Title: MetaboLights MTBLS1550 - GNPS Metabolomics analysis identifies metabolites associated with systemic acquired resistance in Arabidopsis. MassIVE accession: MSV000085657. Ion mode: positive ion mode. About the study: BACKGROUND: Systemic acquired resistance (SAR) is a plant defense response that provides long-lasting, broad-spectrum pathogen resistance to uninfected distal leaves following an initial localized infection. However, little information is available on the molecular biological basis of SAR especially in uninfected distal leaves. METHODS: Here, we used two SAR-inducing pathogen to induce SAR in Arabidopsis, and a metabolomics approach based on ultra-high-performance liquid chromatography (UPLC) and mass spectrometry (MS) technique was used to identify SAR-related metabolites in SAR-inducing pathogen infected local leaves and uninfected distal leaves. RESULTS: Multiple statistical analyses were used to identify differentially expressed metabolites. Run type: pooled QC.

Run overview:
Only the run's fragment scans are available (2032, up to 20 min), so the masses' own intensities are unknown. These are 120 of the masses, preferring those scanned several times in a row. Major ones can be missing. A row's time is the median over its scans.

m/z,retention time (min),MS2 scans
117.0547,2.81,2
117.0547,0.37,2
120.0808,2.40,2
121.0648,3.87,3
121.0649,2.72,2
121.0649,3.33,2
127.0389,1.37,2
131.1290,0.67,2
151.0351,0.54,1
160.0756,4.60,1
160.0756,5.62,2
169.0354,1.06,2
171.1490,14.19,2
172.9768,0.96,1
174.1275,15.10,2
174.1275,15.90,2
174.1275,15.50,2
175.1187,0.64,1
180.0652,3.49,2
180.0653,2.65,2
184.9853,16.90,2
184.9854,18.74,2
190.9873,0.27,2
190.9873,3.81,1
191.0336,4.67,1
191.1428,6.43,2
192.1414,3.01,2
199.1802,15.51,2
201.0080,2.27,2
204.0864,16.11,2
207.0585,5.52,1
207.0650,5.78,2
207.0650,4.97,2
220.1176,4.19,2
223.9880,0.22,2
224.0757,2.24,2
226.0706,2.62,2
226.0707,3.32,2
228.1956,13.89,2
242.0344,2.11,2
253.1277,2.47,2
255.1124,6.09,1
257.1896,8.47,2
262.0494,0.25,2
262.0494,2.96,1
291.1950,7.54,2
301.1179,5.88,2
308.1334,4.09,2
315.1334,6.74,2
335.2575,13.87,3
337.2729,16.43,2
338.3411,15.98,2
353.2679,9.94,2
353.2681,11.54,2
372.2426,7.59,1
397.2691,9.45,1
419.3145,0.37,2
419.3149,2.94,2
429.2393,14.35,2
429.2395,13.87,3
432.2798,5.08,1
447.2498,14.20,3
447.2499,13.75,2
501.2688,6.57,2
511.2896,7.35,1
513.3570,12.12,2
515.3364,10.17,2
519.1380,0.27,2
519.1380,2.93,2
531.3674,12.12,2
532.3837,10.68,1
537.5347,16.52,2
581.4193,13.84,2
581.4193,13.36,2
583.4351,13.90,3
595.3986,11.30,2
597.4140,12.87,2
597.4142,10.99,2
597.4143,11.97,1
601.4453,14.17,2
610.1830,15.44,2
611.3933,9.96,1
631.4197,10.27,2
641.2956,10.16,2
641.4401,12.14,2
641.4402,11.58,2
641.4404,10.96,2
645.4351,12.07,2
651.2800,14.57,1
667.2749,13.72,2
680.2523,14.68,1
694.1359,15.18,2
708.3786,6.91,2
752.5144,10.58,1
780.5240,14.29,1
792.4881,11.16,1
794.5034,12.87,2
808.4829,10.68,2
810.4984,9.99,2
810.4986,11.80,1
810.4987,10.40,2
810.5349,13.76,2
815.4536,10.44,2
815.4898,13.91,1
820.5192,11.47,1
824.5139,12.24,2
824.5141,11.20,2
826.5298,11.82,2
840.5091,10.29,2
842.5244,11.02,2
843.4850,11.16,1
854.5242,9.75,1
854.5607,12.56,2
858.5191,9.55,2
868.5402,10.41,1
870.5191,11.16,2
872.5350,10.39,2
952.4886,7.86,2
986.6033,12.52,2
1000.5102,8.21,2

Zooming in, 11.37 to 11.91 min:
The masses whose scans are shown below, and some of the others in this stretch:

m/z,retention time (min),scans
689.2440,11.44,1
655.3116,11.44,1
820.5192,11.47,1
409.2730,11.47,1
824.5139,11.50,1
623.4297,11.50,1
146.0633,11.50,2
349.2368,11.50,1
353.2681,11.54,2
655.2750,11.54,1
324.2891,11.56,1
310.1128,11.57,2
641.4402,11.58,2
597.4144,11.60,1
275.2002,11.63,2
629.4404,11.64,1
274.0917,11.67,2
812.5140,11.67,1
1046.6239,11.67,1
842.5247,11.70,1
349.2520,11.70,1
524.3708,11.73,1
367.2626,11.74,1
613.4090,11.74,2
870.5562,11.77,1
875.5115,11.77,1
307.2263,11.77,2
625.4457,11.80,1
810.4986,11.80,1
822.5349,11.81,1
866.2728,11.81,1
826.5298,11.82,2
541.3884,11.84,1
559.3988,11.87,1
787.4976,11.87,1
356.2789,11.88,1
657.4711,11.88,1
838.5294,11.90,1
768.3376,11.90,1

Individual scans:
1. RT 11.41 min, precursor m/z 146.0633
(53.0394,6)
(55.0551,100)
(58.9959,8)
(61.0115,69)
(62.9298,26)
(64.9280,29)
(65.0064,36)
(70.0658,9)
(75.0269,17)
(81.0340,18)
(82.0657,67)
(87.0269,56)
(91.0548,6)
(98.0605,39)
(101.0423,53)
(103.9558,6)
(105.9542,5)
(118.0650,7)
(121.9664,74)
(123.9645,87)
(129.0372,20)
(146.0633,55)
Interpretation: Tentatively 5-methylsulfinylpentyl nitrile, C[S+]([O-])CCCCC#N (C6H11NOS, [M+H]+). Confidence 0.62.
Candidates for C6H11NOS [M+H]+, with the chance of each: 5-methylsulfinylpentyl nitrile, C[S+]([O-])CCCCC#N: 0.62 | not listed: 0.38
Annotated peaks: 53.0394: C4H5+ | 55.0551: C4H7+ | 58.9959: C2H3S+ | 61.0115: C2H5S+ | 65.0064: CH5OS+ | 70.0658: C4H8N+ | 75.0269: C3H7S+ | 81.0340: C5H5O+ | 82.0657: C5H8N+ | 87.0269: C4H7S+ | 98.0605: C5H8NO+ | 101.0423: C5H9S+ | 129.0372: C6H9OS+ | 146.0633: C6H12NOS+ (precursor)

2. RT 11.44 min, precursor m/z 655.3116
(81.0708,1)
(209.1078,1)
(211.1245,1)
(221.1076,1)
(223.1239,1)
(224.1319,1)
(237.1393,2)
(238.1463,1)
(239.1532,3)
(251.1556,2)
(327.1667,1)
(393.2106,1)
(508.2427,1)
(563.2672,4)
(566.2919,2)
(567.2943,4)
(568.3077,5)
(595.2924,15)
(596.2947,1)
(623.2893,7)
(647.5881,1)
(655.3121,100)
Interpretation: Likely formula C37H42N4O7 ([M+H]+, ion C37H43N4O7+). Confidence 0.75.
Annotated peaks: 81.0708: C6H9+ | 209.1078: C14H13N2+ | 221.1076: C15H13N2+ | 223.1239: C15H15N2+ | 237.1393: C16H17N2+ | 251.1556: C17H19N2+ | 327.1667: C14H23N4O5+ | 563.2672: C34H35N4O4+ | 566.2919: C36H40NO5+ | 568.3077: C36H42NO5+ | 595.2924: C35H39N4O5+ | 623.2893: C36H39N4O6+ | 655.3121: C37H43N4O7+ (precursor)

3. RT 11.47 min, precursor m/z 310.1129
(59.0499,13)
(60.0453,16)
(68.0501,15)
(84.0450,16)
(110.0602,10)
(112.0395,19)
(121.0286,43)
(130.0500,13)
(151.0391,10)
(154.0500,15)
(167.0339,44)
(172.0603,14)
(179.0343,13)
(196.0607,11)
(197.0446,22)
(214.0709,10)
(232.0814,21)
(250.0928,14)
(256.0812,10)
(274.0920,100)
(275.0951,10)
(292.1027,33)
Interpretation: Putatively N-acetylneuraminate (C11H19NO9, [M+H]+): CC(=O)NC1C(O)CC(O)(C(=O)O)OC1C(O)C(O)CO The isomer Aceneuramic acid (CC(=O)NC(C(O)CC(=O)C(=O)O)C(O)C(O)C(O)CO) fits about as well.
Annotated peaks: 60.0453: C2H6NO+ | 68.0501: C4H6N+ | 84.0450: C4H6NO+ | 110.0602: C6H8NO+ | 112.0395: C5H6NO2+ | 121.0286: C7H5O2+ | 130.0500: C5H8NO3+ | 151.0391: C8H7O3+ | 154.0500: C7H8NO3+ | 167.0339: C8H7O4+ | 172.0603: C7H10NO4+ | 179.0343: C9H7O4+ | 196.0607: C9H10NO4+ | 197.0446: C9H9O5+ | 214.0709: C9H12NO5+ | 232.0814: C9H14NO6+ | 250.0928: C9H16NO7+ | 256.0812: C11H14NO6+ | 274.0920: C11H16NO7+ | 292.1027: C11H18NO8+

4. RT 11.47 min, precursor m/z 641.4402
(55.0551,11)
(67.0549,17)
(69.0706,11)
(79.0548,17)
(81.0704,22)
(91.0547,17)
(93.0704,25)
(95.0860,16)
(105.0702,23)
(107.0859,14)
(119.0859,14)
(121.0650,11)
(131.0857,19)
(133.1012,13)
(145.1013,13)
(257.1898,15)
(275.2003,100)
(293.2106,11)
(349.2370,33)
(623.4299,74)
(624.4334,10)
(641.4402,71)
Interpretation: Tentative composition C39H61O7+. Confidence 0.72.
Annotated peaks: 55.0551: C4H7+ | 67.0549: C5H7+ | 69.0706: C5H9+ | 79.0548: C6H7+ | 81.0704: C6H9+ | 91.0547: C7H7+ | 93.0704: C7H9+ | 95.0860: C7H11+ | 105.0702: C8H9+ | 107.0859: C8H11+ | 119.0859: C9H11+ | 121.0650: C8H9O+ | 131.0857: C10H11+ | 133.1012: C10H13+ | 145.1013: C11H13+ | 257.1898: C18H25O+ | 275.2003: C18H27O2+ | 349.2370: C21H33O4+ | 623.4299: C39H59O6+ | 641.4402: C39H61O7+ (precursor)

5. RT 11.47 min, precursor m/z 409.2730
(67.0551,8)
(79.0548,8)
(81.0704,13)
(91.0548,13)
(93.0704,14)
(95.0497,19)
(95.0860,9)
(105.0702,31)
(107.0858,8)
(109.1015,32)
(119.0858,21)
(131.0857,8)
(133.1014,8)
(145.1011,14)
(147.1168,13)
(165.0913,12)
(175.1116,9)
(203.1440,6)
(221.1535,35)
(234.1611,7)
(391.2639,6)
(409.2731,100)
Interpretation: Likely formula C27H36O3 ([M+H]+, ion C27H37O3+). Confidence 0.80.
Candidates for C27H36O3 [M+H]+, with the chance of each: Apo-10'-violaxanthal, CC(C=CC=O)=CC=CC=C(C)C=CC=C(C)C=CC12OC1(C)CC(O)CC2(C)C: 0.23 | CC(C=CC=O)=CC=CC=C(C)C=CC=C(C)C1C=C2C(C)(C)CC(O)CC2(C)O1 (in silico): 0.05 | CC(=O)CCCC(C)(C)C(=O)C=CC(C)=CC=CC(C)=CC=CC=C(C)C=CC=O: 0.03 | not listed: 0.69
Annotated peaks: 67.0551: C5H7+ | 79.0548: C6H7+ | 81.0704: C6H9+ | 91.0548: C7H7+ | 93.0704: C7H9+ | 95.0497: C6H7O+ | 95.0860: C7H11+ | 105.0702: C8H9+ | 107.0858: C8H11+ | 109.1015: C8H13+ | 119.0858: C9H11+ | 131.0857: C10H11+ | 133.1014: C10H13+ | 145.1011: C11H13+ | 147.1168: C11H15+ | 165.0913: C10H13O2+ | 175.1116: C12H15O+ | 203.1440: C14H19O+ | 221.1535: C14H21O2+ | 234.1611: C15H22O2+• | 391.2639: C27H35O2+ | 409.2731: C27H37O3+ (precursor)

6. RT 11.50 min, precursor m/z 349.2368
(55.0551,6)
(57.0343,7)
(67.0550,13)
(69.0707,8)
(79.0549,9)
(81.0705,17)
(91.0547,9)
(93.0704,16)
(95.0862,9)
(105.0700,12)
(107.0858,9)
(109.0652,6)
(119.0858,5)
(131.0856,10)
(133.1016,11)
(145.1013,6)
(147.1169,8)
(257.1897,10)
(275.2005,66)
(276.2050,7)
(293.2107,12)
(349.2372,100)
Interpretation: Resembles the [M+H-2H2O]+ spectrum of FA 18:2;O3 (m/z 293.2111); the precursor differs by +C3H4O. Ion formula C21H33O4+. Treat the relationship as a lead only.
Annotated peaks: 55.0551: C4H7+ | 67.0550: C5H7+ | 69.0707: C5H9+ | 79.0549: C6H7+ | 81.0705: C6H9+ | 91.0547: C7H7+ | 93.0704: C7H9+ | 95.0862: C7H11+ | 105.0700: C8H9+ | 107.0858: C8H11+ | 109.0652: C7H9O+ | 119.0858: C9H11+ | 131.0856: C10H11+ | 133.1016: C10H13+ | 145.1013: C11H13+ | 147.1169: C11H15+ | 257.1897: C18H25O+ | 275.2005: C18H27O2+ | 349.2372: C21H33O4+ (precursor)

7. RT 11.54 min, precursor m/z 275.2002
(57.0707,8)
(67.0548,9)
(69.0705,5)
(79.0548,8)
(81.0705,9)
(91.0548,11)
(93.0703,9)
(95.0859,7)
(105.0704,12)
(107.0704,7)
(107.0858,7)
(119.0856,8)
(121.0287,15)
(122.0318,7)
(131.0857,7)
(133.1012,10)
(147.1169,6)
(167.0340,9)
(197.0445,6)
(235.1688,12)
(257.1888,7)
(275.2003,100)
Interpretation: Composition C18H27O2+; not identified further. Confidence 1.00.
Annotated peaks: 57.0707: C4H9+ | 67.0548: C5H7+ | 69.0705: C5H9+ | 79.0548: C6H7+ | 81.0705: C6H9+ | 91.0548: C7H7+ | 93.0703: C7H9+ | 95.0859: C7H11+ | 105.0704: C8H9+ | 107.0858: C8H11+ | 119.0856: C9H11+ | 121.0287: C7H5O2+ | 131.0857: C10H11+ | 133.1012: C10H13+ | 147.1169: C11H15+ | 235.1688: C15H23O2+ | 275.2003: C18H27O2+ (precursor)

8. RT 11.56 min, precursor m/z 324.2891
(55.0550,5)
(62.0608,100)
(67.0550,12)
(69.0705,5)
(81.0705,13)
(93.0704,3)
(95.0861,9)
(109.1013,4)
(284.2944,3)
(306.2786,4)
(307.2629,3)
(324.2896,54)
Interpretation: [M+H]+ of NAE 18:2, C20H37NO2. Confidence 0.99.
Annotated peaks: 55.0550: C4H7+ | 62.0608: C2H8NO+ | 67.0550: C5H7+ | 69.0705: C5H9+ | 81.0705: C6H9+ | 95.0861: C7H11+ | 109.1013: C8H13+ | 324.2896: C20H38NO2+ (precursor)

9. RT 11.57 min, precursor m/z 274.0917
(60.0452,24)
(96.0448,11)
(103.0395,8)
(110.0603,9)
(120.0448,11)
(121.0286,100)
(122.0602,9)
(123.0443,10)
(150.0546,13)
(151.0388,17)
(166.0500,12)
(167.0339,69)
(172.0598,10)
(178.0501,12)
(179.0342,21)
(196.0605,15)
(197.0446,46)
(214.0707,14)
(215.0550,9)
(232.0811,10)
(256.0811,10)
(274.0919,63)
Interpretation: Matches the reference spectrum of N-acetylneuraminate. Formula C11H19NO9, ion [M+H-2H2O]+, structure CC(=O)NC1C(O)CC(O)(C(=O)O)OC1C(O)C(O)CO.
Annotated peaks: 60.0452: C2H6NO+ | 96.0448: C5H6NO+ | 103.0395: C4H7O3+ | 110.0603: C6H8NO+ | 120.0448: C7H6NO+ | 121.0286: C7H5O2+ | 122.0602: C7H8NO+ | 123.0443: C7H7O2+ | 150.0546: C8H8NO2+ | 151.0388: C8H7O3+ | 166.0500: C8H8NO3+ | 167.0339: C8H7O4+ | 178.0501: C9H8NO3+ | 179.0342: C9H7O4+ | 196.0605: C9H10NO4+ | 197.0446: C9H9O5+ | 214.0707: C9H12NO5+ | 215.0550: C9H11O6+ | 232.0811: C9H14NO6+ | 274.0919: C11H16NO7+ (precursor)

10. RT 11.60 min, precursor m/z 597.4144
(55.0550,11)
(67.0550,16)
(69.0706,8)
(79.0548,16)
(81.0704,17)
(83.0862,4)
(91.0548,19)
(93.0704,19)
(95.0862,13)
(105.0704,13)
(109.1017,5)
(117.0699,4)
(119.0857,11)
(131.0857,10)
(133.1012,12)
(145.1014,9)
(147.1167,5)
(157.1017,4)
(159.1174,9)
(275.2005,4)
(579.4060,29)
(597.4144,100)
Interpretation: Tentative composition C37H57O6+. Another ion of the same compound would help confirm this. Confidence 0.60.
Annotated peaks: 55.0550: C4H7+ | 67.0550: C5H7+ | 69.0706: C5H9+ | 79.0548: C6H7+ | 81.0704: C6H9+ | 83.0862: C6H11+ | 91.0548: C7H7+ | 93.0704: C7H9+ | 95.0862: C7H11+ | 105.0704: C8H9+ | 109.1017: C8H13+ | 117.0699: C9H9+ | 119.0857: C9H11+ | 131.0857: C10H11+ | 133.1012: C10H13+ | 145.1014: C11H13+ | 147.1167: C11H15+ | 157.1017: C12H13+ | 159.1174: C12H15+ | 275.2005: C18H27O2+ | 579.4060: C37H55O5+ | 597.4144: C37H57O6+ (precursor)

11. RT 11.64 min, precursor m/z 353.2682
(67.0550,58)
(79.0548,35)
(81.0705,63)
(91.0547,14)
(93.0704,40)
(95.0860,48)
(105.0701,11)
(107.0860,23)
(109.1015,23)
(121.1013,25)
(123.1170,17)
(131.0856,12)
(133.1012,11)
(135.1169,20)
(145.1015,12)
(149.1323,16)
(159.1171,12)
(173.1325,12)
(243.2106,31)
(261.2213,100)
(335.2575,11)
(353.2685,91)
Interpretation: [M+H]+ of MG 18:3, C21H36O4. Confidence 0.93.
Annotated peaks: 67.0550: C5H7+ | 79.0548: C6H7+ | 81.0705: C6H9+ | 91.0547: C7H7+ | 93.0704: C7H9+ | 95.0860: C7H11+ | 105.0701: C8H9+ | 107.0860: C8H11+ | 109.1015: C8H13+ | 121.1013: C9H13+ | 123.1170: C9H15+ | 131.0856: C10H11+ | 133.1012: C10H13+ | 135.1169: C10H15+ | 145.1015: C11H13+ | 149.1323: C11H17+ | 159.1171: C12H15+ | 173.1325: C13H17+ | 243.2106: C18H27+ | 261.2213: C18H29O+ | 353.2685: C21H37O4+ (precursor)

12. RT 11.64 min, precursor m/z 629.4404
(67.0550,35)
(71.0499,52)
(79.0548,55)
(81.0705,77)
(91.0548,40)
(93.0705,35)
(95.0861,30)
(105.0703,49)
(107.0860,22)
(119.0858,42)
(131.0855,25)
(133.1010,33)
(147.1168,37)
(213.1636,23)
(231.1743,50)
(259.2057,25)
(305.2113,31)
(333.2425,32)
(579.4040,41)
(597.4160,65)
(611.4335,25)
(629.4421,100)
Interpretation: The ion is best explained as C38H61O7+.
Annotated peaks: 67.0550: C5H7+ | 71.0499: C4H7O+ | 79.0548: C6H7+ | 81.0705: C6H9+ | 91.0548: C7H7+ | 93.0705: C7H9+ | 95.0861: C7H11+ | 105.0703: C8H9+ | 107.0860: C8H11+ | 119.0858: C9H11+ | 131.0855: C10H11+ | 133.1010: C10H13+ | 147.1168: C11H15+ | 213.1636: C16H21+ | 231.1743: C16H23O+ | 259.2057: C18H27O+ | 305.2113: C19H29O3+ | 333.2425: C21H33O3+ | 579.4040: C37H55O5+ | 597.4160: C37H57O6+ | 611.4335: C38H59O6+ | 629.4421: C38H61O7+ (precursor)

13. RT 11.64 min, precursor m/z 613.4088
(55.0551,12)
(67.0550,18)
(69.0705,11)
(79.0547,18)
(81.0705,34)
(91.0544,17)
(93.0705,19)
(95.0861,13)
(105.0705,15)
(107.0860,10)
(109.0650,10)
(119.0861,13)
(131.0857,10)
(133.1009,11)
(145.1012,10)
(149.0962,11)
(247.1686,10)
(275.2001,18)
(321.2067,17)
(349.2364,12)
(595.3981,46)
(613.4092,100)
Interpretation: Small ions: 149.0962 C10H13O+, 145.1012 C11H13+, 133.1009 C10H13+, 131.0857 C10H11+, 119.0861 C9H11+, 109.0650 C7H9O+, 107.0860 C8H11+, 105.0705 C8H9+, 95.0861 C7H11+, 93.0705 C7H9+, 91.0544 C7H7+, 81.0705 C6H9+, 79.0547 C6H7+, 69.0705 C5H9+. No confident formula. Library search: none.

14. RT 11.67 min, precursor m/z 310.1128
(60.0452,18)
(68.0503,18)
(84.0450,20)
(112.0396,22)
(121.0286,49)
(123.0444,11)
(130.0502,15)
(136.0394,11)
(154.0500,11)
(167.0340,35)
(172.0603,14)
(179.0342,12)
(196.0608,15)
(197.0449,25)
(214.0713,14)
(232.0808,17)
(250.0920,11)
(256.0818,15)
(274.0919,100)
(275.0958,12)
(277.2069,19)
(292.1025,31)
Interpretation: [M+H]+ of N-acetylneuraminate (C11H19NO9); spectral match. CC(=O)NC1C(O)CC(O)(C(=O)O)OC1C(O)C(O)CO Ambiguous: Aceneuramic acid (CC(=O)NC(C(O)CC(=O)C(=O)O)C(O)C(O)C(O)CO) fits too.
Annotated peaks: 60.0452: C2H6NO+ | 68.0503: C4H6N+ | 84.0450: C4H6NO+ | 112.0396: C5H6NO2+ | 121.0286: C7H5O2+ | 123.0444: C7H7O2+ | 130.0502: C5H8NO3+ | 136.0394: C7H6NO2+ | 154.0500: C7H8NO3+ | 167.0340: C8H7O4+ | 172.0603: C7H10NO4+ | 179.0342: C9H7O4+ | 196.0608: C9H10NO4+ | 197.0449: C9H9O5+ | 214.0713: C9H12NO5+ | 250.0920: C9H16NO7+ | 256.0818: C11H14NO6+ | 274.0919: C11H16NO7+ | 292.1025: C11H18NO8+

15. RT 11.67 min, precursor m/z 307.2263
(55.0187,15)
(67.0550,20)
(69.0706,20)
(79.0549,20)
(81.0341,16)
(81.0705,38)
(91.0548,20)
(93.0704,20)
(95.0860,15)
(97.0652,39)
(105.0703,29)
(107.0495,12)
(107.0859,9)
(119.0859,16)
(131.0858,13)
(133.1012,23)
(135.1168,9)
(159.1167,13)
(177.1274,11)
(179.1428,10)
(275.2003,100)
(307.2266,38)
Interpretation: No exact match. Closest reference: FA 18:2;O3 ([M+H-2H2O]+ 293.2111), shifted by +14.0157 (+CH2). Ion formula C19H31O3+. Treat the relationship as a lead only.
Annotated peaks: 55.0187: C3H3O+ | 67.0550: C5H7+ | 69.0706: C5H9+ | 79.0549: C6H7+ | 81.0705: C6H9+ | 91.0548: C7H7+ | 93.0704: C7H9+ | 95.0860: C7H11+ | 97.0652: C6H9O+ | 105.0703: C8H9+ | 107.0495: C7H7O+ | 107.0859: C8H11+ | 119.0859: C9H11+ | 131.0858: C10H11+ | 133.1012: C10H13+ | 135.1168: C10H15+ | 159.1167: C12H15+ | 177.1274: C12H17O+ | 275.2003: C18H27O2+ | 307.2266: C19H31O3+ (precursor)

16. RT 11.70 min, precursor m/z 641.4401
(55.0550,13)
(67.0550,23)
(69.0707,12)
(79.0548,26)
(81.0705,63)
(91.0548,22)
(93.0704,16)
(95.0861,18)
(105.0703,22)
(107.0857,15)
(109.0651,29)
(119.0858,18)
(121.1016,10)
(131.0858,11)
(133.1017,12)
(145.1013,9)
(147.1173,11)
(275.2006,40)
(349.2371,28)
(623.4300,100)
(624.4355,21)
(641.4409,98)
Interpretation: Tentative composition C39H61O7+. Confidence 0.72.
Annotated peaks: 55.0550: C4H7+ | 67.0550: C5H7+ | 69.0707: C5H9+ | 79.0548: C6H7+ | 81.0705: C6H9+ | 91.0548: C7H7+ | 93.0704: C7H9+ | 95.0861: C7H11+ | 105.0703: C8H9+ | 107.0857: C8H11+ | 109.0651: C7H9O+ | 119.0858: C9H11+ | 121.1016: C9H13+ | 131.0858: C10H11+ | 133.1017: C10H13+ | 145.1013: C11H13+ | 147.1173: C11H15+ | 275.2006: C18H27O2+ | 349.2371: C21H33O4+ | 623.4300: C39H59O6+ | 641.4409: C39H61O7+ (precursor)

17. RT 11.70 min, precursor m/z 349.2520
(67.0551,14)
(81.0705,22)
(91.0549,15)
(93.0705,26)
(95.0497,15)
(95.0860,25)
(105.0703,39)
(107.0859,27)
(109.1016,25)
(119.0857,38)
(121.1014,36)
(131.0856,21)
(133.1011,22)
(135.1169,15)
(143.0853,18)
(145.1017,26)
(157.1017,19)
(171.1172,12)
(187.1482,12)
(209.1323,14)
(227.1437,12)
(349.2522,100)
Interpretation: Composition C25H33O+; not identified further. Confidence 0.91.
Annotated peaks: 67.0551: C5H7+ | 81.0705: C6H9+ | 91.0549: C7H7+ | 93.0705: C7H9+ | 95.0497: C6H7O+ | 95.0860: C7H11+ | 105.0703: C8H9+ | 107.0859: C8H11+ | 109.1016: C8H13+ | 119.0857: C9H11+ | 121.1014: C9H13+ | 131.0856: C10H11+ | 133.1011: C10H13+ | 135.1169: C10H15+ | 143.0853: C11H11+ | 145.1017: C11H13+ | 157.1017: C12H13+ | 171.1172: C13H15+ | 187.1482: C14H19+ | 209.1323: C16H17+ | 227.1437: C16H19O+ | 349.2522: C25H33O+ (precursor)

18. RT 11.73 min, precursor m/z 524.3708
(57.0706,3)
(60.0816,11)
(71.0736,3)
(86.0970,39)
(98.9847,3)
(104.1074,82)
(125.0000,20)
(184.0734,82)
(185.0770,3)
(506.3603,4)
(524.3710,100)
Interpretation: [M+H]+ of LPC 18:0, C26H54NO7P (rule-based lipid annotation). The spectrum gives chain length, not branching or attachment site.
Annotated peaks: 60.0816: C3H10N+ | 86.0970: C5H12N+ | 104.1074: C5H14NO+ | 125.0000: C2H6O4P+ | 184.0734: C5H15NO4P+ | 506.3603: C26H53NO6P+ | 524.3710: C26H55NO7P+ (precursor)

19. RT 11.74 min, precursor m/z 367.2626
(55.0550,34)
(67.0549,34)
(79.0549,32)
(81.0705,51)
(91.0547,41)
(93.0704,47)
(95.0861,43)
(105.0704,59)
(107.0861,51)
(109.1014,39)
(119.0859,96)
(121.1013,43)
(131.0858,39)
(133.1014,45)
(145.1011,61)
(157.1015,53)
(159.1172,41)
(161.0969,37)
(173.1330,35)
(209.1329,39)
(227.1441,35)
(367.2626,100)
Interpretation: Composition C25H35O2+; not identified further. Confidence 0.99.
Annotated peaks: 55.0550: C4H7+ | 67.0549: C5H7+ | 79.0549: C6H7+ | 81.0705: C6H9+ | 91.0547: C7H7+ | 93.0704: C7H9+ | 95.0861: C7H11+ | 105.0704: C8H9+ | 107.0861: C8H11+ | 109.1014: C8H13+ | 119.0859: C9H11+ | 121.1013: C9H13+ | 131.0858: C10H11+ | 133.1014: C10H13+ | 145.1011: C11H13+ | 157.1015: C12H13+ | 159.1172: C12H15+ | 161.0969: C11H13O+ | 173.1330: C13H17+ | 209.1329: C16H17+ | 227.1441: C16H19O+ | 367.2626: C25H35O2+ (precursor)

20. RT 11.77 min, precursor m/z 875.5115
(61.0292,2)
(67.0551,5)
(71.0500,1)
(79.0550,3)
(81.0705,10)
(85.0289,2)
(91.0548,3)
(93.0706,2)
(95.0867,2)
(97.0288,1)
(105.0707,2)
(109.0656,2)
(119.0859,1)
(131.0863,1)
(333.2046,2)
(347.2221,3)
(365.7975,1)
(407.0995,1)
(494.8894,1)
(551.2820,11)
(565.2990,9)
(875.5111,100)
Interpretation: Tentative composition C46H76NaO14+. Confidence 0.59.
Annotated peaks: 61.0292: C2H5O2+ | 67.0551: C5H7+ | 71.0500: C4H7O+ | 79.0550: C6H7+ | 81.0705: C6H9+ | 85.0289: C4H5O2+ | 91.0548: C7H7+ | 93.0706: C7H9+ | 95.0867: C7H11+ | 97.0288: C5H5O2+ | 105.0707: C8H9+ | 109.0656: C7H9O+ | 119.0859: C9H11+ | 131.0863: C10H11+ | 333.2046: C18H30NaO4+ | 347.2221: C21H31O4+ | 407.0995: C19H19O10+ | 551.2820: C27H44NaO10+ | 565.2990: C28H46NaO10+ | 875.5111: C46H76NaO14+ (precursor)

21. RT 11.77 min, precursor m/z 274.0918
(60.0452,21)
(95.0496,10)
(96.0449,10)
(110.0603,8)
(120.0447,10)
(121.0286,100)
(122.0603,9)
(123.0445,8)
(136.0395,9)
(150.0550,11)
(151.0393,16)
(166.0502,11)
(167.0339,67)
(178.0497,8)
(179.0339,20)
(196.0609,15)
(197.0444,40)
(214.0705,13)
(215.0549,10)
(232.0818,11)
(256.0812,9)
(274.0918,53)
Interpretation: Putatively N-acetylneuraminate (C11H19NO9, [M+H-2H2O]+): O1C(C(O)C(O)CO)C(NC(C)=O)C(O)CC1(O)C(=O)O.
Annotated peaks: 60.0452: C2H6NO+ | 95.0496: C6H7O+ | 96.0449: C5H6NO+ | 110.0603: C6H8NO+ | 120.0447: C7H6NO+ | 121.0286: C7H5O2+ | 122.0603: C7H8NO+ | 123.0445: C7H7O2+ | 136.0395: C7H6NO2+ | 150.0550: C8H8NO2+ | 151.0393: C8H7O3+ | 166.0502: C8H8NO3+ | 167.0339: C8H7O4+ | 178.0497: C9H8NO3+ | 179.0339: C9H7O4+ | 196.0609: C9H10NO4+ | 197.0444: C9H9O5+ | 214.0705: C9H12NO5+ | 215.0549: C9H11O6+ | 232.0818: C9H14NO6+ | 274.0918: C11H16NO7+ (precursor)

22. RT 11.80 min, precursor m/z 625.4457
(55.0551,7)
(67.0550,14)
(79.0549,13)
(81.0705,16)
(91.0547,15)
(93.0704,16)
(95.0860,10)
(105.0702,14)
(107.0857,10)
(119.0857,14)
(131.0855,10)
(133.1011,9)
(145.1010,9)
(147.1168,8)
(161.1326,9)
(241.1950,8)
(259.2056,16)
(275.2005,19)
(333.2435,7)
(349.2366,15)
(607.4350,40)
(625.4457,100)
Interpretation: Tentative composition C39H61O6+. Confidence 0.81.
Annotated peaks: 55.0551: C4H7+ | 67.0550: C5H7+ | 79.0549: C6H7+ | 81.0705: C6H9+ | 91.0547: C7H7+ | 93.0704: C7H9+ | 95.0860: C7H11+ | 105.0702: C8H9+ | 107.0857: C8H11+ | 119.0857: C9H11+ | 131.0855: C10H11+ | 133.1011: C10H13+ | 145.1010: C11H13+ | 147.1168: C11H15+ | 161.1326: C12H17+ | 241.1950: C18H25+ | 259.2056: C18H27O+ | 275.2005: C18H27O2+ | 333.2435: C21H33O3+ | 607.4350: C39H59O5+ | 625.4457: C39H61O6+ (precursor)

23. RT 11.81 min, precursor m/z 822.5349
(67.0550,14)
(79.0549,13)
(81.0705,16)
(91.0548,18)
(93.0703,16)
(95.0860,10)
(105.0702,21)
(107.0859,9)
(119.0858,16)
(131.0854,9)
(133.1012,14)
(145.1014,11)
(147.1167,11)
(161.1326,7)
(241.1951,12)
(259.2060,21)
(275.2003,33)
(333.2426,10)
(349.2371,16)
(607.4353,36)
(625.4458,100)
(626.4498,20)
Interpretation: Tentative composition C45H76NO12+. Confidence 0.51.
Annotated peaks: 67.0550: C5H7+ | 79.0549: C6H7+ | 81.0705: C6H9+ | 91.0548: C7H7+ | 93.0703: C7H9+ | 95.0860: C7H11+ | 105.0702: C8H9+ | 107.0859: C8H11+ | 119.0858: C9H11+ | 131.0854: C10H11+ | 133.1012: C10H13+ | 145.1014: C11H13+ | 147.1167: C11H15+ | 161.1326: C12H17+ | 241.1951: C18H25+ | 259.2060: C18H27O+ | 275.2003: C18H27O2+ | 333.2426: C21H33O3+ | 349.2371: C21H33O4+ | 625.4458: C39H61O6+

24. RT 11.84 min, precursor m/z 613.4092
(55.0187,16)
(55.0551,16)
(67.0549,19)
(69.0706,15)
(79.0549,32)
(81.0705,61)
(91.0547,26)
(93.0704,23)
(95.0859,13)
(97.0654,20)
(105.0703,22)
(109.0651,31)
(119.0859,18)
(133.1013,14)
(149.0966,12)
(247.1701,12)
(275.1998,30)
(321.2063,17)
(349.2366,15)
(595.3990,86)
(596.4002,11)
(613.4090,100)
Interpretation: Formula only (level 4): ion C37H57O7+; adduct uncertain.
Annotated peaks: 55.0187: C3H3O+ | 55.0551: C4H7+ | 67.0549: C5H7+ | 69.0706: C5H9+ | 79.0549: C6H7+ | 81.0705: C6H9+ | 91.0547: C7H7+ | 93.0704: C7H9+ | 95.0859: C7H11+ | 97.0654: C6H9O+ | 105.0703: C8H9+ | 109.0651: C7H9O+ | 119.0859: C9H11+ | 133.1013: C10H13+ | 149.0966: C10H13O+ | 247.1701: C16H23O2+ | 321.2063: C19H29O4+ | 595.3990: C37H55O6+ | 613.4090: C37H57O7+ (precursor)

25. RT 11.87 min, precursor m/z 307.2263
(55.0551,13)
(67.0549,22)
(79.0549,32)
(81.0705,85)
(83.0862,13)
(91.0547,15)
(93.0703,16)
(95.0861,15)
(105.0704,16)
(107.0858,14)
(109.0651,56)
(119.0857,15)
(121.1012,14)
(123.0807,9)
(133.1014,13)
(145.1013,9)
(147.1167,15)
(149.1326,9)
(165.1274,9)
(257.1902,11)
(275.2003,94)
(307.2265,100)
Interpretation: Composition C19H31O3+; not identified further. Confidence 1.00.
Annotated peaks: 55.0551: C4H7+ | 67.0549: C5H7+ | 79.0549: C6H7+ | 81.0705: C6H9+ | 83.0862: C6H11+ | 91.0547: C7H7+ | 93.0703: C7H9+ | 95.0861: C7H11+ | 105.0704: C8H9+ | 107.0858: C8H11+ | 109.0651: C7H9O+ | 119.0857: C9H11+ | 121.1012: C9H13+ | 123.0807: C8H11O+ | 133.1014: C10H13+ | 145.1013: C11H13+ | 147.1167: C11H15+ | 149.1326: C11H17+ | 165.1274: C11H17O+ | 257.1902: C18H25O+ | 275.2003: C18H27O2+ | 307.2265: C19H31O3+ (precursor)

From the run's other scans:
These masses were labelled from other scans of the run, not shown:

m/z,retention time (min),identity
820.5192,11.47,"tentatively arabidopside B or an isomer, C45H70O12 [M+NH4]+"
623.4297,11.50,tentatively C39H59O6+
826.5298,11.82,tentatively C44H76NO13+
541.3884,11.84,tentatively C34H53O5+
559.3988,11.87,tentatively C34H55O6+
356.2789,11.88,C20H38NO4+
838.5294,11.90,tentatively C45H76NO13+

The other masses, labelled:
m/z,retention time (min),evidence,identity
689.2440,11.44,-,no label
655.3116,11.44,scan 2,probably C37H42N4O7 [M+H]+
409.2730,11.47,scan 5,probably C27H36O3 [M+H]+
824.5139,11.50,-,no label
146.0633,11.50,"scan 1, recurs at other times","tentatively 5-methylsulfinylpentyl nitrile, C6H11NOS [M+H]+ (perhaps background, or a peak's tail)"
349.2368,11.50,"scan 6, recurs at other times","C21H33O4+ (perhaps background, or a peak's tail)"
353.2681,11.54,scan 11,"MG 18:3, C21H36O4 [M+H]+"
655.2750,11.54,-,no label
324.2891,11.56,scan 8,"NAE 18:2, C20H37NO2 [M+H]+"
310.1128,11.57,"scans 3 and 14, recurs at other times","putatively N-acetylneuraminate or an isomer, C11H19NO9 [M+H]+ (perhaps background, or a peak's tail)"
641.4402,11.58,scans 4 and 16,tentatively C39H61O7+
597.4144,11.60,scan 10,tentatively C37H57O6+
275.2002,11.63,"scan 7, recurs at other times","C18H27O2+ (perhaps background, or a peak's tail)"
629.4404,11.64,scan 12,C38H61O7+
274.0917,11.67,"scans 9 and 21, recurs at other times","putatively N-acetylneuraminate, C11H19NO9 [M+H-2H2O]+ (perhaps background, or a peak's tail)"
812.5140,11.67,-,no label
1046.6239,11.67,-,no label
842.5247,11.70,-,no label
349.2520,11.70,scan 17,C25H33O+
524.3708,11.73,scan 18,"LPC 18:0, C26H54NO7P [M+H]+"
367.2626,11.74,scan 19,C25H35O2+
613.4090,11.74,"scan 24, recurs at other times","C37H57O7+ (perhaps background, or a peak's tail)"
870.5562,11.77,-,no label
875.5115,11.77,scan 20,tentatively C46H76NaO14+
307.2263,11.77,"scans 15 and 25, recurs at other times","C19H31O3+ (perhaps background, or a peak's tail)"
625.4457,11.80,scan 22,tentatively C39H61O6+
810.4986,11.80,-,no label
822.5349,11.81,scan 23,tentatively C45H76NO12+
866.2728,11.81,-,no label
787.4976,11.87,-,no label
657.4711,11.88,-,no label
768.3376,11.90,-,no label